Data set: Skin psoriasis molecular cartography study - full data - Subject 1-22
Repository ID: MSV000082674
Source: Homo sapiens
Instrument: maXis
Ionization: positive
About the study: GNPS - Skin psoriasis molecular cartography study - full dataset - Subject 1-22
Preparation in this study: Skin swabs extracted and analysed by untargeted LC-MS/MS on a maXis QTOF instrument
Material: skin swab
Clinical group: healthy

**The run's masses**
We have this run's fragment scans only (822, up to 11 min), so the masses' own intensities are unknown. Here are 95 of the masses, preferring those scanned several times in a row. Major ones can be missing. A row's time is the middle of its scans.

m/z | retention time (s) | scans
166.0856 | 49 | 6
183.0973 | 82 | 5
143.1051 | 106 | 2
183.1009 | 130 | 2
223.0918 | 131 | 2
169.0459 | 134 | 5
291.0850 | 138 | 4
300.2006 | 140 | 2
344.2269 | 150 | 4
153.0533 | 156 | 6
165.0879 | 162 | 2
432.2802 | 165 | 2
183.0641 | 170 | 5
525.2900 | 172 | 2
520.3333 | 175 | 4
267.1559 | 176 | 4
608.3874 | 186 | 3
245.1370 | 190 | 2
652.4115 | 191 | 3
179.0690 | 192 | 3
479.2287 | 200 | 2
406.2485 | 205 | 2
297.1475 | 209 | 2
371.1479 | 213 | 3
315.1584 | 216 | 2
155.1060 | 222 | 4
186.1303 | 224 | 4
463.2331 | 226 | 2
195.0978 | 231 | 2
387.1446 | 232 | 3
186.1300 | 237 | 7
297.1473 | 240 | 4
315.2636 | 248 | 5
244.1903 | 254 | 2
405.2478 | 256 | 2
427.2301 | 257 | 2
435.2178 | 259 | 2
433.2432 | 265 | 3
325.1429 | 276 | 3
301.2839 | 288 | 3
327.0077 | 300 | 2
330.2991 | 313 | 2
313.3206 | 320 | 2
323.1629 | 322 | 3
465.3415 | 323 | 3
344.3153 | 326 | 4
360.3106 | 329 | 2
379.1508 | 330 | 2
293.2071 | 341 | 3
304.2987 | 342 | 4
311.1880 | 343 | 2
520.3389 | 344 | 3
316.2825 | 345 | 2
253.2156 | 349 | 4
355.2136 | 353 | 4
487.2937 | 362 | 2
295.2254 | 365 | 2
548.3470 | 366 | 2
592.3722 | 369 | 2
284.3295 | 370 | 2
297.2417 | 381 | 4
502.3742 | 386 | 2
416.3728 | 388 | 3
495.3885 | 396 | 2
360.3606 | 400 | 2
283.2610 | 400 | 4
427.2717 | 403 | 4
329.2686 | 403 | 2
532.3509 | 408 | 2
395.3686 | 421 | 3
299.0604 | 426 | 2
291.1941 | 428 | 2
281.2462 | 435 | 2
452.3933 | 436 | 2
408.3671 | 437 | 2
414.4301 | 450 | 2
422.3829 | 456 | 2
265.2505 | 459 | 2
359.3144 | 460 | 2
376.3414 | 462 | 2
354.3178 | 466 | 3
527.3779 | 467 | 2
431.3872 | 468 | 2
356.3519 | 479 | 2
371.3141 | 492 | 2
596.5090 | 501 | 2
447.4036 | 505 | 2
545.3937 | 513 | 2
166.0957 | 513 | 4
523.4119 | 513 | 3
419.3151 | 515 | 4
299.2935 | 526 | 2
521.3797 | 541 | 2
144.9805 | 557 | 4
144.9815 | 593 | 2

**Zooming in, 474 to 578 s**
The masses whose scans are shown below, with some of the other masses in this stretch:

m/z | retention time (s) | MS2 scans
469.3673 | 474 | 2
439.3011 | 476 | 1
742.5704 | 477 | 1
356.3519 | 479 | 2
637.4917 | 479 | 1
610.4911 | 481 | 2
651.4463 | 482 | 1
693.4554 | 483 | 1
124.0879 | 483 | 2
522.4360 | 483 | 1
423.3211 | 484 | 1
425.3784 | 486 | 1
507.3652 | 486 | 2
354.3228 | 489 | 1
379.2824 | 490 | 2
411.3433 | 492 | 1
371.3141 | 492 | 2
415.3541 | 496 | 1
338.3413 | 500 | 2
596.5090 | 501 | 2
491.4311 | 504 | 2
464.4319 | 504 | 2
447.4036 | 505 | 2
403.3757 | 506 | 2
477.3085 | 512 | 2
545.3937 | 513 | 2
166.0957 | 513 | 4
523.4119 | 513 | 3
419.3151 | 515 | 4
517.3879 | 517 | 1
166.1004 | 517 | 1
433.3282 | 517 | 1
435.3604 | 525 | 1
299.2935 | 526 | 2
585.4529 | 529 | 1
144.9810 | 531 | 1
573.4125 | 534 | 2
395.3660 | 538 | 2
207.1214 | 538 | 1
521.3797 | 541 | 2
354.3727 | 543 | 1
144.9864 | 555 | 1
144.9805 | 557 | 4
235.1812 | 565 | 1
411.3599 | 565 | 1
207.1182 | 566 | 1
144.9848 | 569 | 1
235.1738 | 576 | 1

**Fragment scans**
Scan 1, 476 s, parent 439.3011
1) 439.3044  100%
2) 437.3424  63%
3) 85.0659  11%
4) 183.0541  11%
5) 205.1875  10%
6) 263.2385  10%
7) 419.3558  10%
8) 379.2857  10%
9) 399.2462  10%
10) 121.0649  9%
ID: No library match. No formula scored well.

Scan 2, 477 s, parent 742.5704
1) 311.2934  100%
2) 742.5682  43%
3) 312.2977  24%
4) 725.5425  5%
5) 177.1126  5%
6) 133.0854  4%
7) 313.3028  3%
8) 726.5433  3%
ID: Tentatively CCCCCCCCCCCCCCCCCC(=O)OCCOCCOCCOCCOCCOCCOCCOCCOCCOCCO or a related isomer (C38H76O12, [M+NH4]+). Class: Fatty Acyls.
Peak assignments:
- 742.5682 = C38H80NO12+ precursor
- 725.5425 = C38H77O12+ (loss of NH3)
- 311.2934 = C20H39O2+
- 177.1126 = C8H17O4+

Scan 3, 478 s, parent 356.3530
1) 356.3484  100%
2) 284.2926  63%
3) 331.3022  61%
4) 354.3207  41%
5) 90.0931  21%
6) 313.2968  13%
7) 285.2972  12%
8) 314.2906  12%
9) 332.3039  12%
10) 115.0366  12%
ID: Ion formula probably C22H46NO2+.

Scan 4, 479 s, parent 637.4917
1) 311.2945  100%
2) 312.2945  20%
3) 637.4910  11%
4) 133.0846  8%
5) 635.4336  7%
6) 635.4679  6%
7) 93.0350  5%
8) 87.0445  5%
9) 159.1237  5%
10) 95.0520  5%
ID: Ion formula probably C34H69O10+. This ion alone may not settle the call.
Peak assignments:
- 637.4910 = C34H69O10+ precursor
- 311.2945 = C20H39O2+
- 87.0445 = C4H7O2+

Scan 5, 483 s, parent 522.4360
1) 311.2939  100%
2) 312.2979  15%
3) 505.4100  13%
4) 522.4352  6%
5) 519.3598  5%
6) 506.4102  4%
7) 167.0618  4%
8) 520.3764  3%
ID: The ion is C28H60NO7+. Some main peaks are unassigned, so the spectrum may be mixed.

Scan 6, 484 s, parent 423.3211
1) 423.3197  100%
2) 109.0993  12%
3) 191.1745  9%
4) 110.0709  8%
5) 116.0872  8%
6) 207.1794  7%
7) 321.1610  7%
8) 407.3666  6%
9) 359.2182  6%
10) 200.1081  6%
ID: Ion formula probably C27H44NaO2+. This ion alone may not settle the call.

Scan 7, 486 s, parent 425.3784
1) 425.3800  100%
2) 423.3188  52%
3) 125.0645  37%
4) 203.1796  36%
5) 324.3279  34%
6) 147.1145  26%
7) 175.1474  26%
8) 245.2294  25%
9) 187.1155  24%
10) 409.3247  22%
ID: Ion formula probably C30H49O+. A better scan would help confirm this. Some main peaks are unassigned, so the spectrum may be mixed.

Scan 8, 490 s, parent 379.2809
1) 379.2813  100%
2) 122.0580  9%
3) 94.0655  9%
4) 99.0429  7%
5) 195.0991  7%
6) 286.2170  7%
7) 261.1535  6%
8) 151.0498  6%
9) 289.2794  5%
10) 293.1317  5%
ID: Ion formula probably C21H40NaO4+. This ion alone may not settle the call.

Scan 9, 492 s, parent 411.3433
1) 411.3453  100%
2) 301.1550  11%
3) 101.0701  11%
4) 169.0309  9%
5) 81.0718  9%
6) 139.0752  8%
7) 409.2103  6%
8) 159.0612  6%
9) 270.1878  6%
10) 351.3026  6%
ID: Ion formula probably C23H48NaO4+. This ion alone may not settle the call.

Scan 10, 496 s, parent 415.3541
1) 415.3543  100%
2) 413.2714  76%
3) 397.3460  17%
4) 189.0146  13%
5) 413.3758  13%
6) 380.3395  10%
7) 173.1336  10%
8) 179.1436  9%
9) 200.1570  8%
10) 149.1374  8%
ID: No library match. No formula scored well.

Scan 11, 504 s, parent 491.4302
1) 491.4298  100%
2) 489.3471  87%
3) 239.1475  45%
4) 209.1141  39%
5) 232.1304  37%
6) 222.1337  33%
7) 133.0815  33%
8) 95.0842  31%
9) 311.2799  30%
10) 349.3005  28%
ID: The ion is C28H59O6+. A better scan would help confirm this. Some main peaks are unassigned, so the spectrum may be mixed.

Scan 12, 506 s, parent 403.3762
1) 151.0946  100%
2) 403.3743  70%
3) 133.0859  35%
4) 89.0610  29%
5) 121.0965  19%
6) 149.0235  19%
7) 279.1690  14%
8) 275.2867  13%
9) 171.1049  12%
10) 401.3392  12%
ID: Ion formula probably C24H51O4+. Some main peaks are unassigned, so the spectrum may be mixed.

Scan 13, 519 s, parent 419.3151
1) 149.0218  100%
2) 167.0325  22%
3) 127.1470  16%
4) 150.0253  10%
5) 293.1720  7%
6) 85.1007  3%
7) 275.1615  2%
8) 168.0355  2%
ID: [M+H]+ of C26H42O4; probably Diisononyl phthalate, CC(C)CCCCCCOC(=O)c1ccccc1C(=O)OCCCCCCC(C)C or a near isomer. Class: Benzene and substituted derivatives.
Peak assignments:
- 293.1720 = C17H25O4+
- 167.0325 = C8H7O4+
- 149.0218 = C8H5O3+
- 127.1470 = C9H19+

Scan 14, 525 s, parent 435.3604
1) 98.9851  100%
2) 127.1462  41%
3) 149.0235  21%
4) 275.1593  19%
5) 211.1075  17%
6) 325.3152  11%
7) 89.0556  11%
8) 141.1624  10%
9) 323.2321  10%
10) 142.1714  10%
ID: Tentatively Tris(2-ethylhexyl)phosphate, CCCCC(CC)COP(=O)(OCC(CC)CCCC)OCC(CC)CCCC or a related isomer (C24H51O4P, [M+H]+). Class: Organic phosphoric acids and derivatives.
Peak assignments:
- 323.2321 = C16H36O4P+
- 211.1075 = C8H20O4P+
- 141.1624 = C10H21+
- 98.9851 = H4O4P+
Ranked candidates for C24H51O4P [M+H]+:
- Tris(2-ethylhexyl)phosphate, CCCCC(CC)COP(=O)(OCC(CC)CCCC)OCC(CC)CCCC 39%
- other 61%

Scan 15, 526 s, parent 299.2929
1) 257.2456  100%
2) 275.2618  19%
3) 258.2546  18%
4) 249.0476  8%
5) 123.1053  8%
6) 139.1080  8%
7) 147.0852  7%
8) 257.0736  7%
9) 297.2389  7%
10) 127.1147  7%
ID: Ion formula probably C19H39O2+. A better scan would help confirm this.
Peak assignments:
- 257.2456 = C16H33O2+ (loss of C3H6)
Ranked candidates for C19H38O2 [M+H]+:
- Isopropyl palmitate, CCCCCCCCCCCCCCCC(=O)OC(C)C 12%
- other 88%

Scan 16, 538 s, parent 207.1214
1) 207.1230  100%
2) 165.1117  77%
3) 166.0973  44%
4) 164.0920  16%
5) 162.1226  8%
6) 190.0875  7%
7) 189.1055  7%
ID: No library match. No formula scored well. Losses from the precursor: C2H2O to 165.1117. By mass alone: 162.1226 C6H16N3O2+.

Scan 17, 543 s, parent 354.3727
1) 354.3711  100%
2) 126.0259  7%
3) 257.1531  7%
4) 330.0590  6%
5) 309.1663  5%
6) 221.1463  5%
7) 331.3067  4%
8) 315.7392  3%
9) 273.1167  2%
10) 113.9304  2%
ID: Ion formula probably C23H48NO+. A better scan would help confirm this.

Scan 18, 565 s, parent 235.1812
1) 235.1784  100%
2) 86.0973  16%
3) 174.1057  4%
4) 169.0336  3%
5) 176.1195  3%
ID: Likely formula C14H22N2O ([M+H]+, ion C14H23N2O+).
Peak assignments:
- 235.1784 = C14H23N2O+ precursor
- 176.1195 = C12H16O+•
- 86.0973 = C5H12N+

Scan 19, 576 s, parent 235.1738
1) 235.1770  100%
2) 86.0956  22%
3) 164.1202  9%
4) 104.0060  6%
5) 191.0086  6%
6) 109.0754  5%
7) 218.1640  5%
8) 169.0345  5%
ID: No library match. No formula scored well. By mass alone: 86.0956 C5H12N+.

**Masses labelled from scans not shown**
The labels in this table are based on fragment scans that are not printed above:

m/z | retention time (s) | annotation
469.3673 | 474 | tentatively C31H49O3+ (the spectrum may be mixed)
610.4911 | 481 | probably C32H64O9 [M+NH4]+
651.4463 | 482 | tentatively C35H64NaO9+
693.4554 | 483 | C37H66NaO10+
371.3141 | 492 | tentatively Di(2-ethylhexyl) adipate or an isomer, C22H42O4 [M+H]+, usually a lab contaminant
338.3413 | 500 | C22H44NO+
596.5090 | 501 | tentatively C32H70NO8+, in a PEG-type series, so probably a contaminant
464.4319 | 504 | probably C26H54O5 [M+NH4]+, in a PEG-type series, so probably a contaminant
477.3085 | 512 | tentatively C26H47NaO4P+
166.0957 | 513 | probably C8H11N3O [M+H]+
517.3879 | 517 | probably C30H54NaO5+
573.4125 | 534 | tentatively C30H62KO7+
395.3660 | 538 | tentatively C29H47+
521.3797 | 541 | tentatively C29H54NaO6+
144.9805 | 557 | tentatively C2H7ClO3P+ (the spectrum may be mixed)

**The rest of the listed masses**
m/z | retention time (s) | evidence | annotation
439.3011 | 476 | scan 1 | unassigned
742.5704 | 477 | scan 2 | tentatively CCCCCCCCCCCCCCCCCC(=O)OCCOCCOCCOCCOCCOCCOCCOCCOCCOCCO or an isomer, C38H76O12 [M+NH4]+, usually a lab contaminant
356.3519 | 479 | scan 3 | tentatively C22H46NO2+
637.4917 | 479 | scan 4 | tentatively C34H69O10+
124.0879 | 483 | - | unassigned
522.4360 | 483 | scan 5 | probably C28H60NO7+ (the spectrum may be mixed)
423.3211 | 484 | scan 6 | tentatively C27H44NaO2+
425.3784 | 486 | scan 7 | tentatively C30H49O+ (the spectrum may be mixed)
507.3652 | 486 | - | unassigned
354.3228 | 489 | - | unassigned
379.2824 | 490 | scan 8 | tentatively C21H40NaO4+
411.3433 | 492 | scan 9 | tentatively C23H48NaO4+
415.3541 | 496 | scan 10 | unassigned
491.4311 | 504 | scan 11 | probably C28H59O6+ (the spectrum may be mixed)
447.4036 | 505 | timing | probably [M+H]+ of the molecule that gives 464.4319 (C26H54O5), in a PEG-type series, so probably a contaminant
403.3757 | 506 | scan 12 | tentatively C24H51O4+ (the spectrum may be mixed)
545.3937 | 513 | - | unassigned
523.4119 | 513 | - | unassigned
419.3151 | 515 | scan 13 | likely Diisononyl phthalate or an isomer, C26H42O4 [M+H]+, usually a lab contaminant
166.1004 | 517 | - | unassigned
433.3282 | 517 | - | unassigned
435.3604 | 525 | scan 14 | tentatively Tris(2-ethylhexyl)phosphate or an isomer, C24H51O4P [M+H]+, usually a lab contaminant
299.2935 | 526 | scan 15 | tentatively C19H39O2+
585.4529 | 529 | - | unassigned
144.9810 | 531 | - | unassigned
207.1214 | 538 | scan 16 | unassigned
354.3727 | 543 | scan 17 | tentatively C23H48NO+
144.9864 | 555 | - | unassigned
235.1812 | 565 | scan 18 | probably C14H22N2O [M+H]+
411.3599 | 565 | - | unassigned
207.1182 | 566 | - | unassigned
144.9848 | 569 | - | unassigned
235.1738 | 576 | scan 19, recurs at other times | unassigned (perhaps background, or a peak's tail)

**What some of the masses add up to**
- At 504 s, 2 masses probably come from one molecule, C26H54O5, in a PEG-type series, so probably a contaminant: 464.4319 [M+NH4]+ and 447.4036 [M+H]+.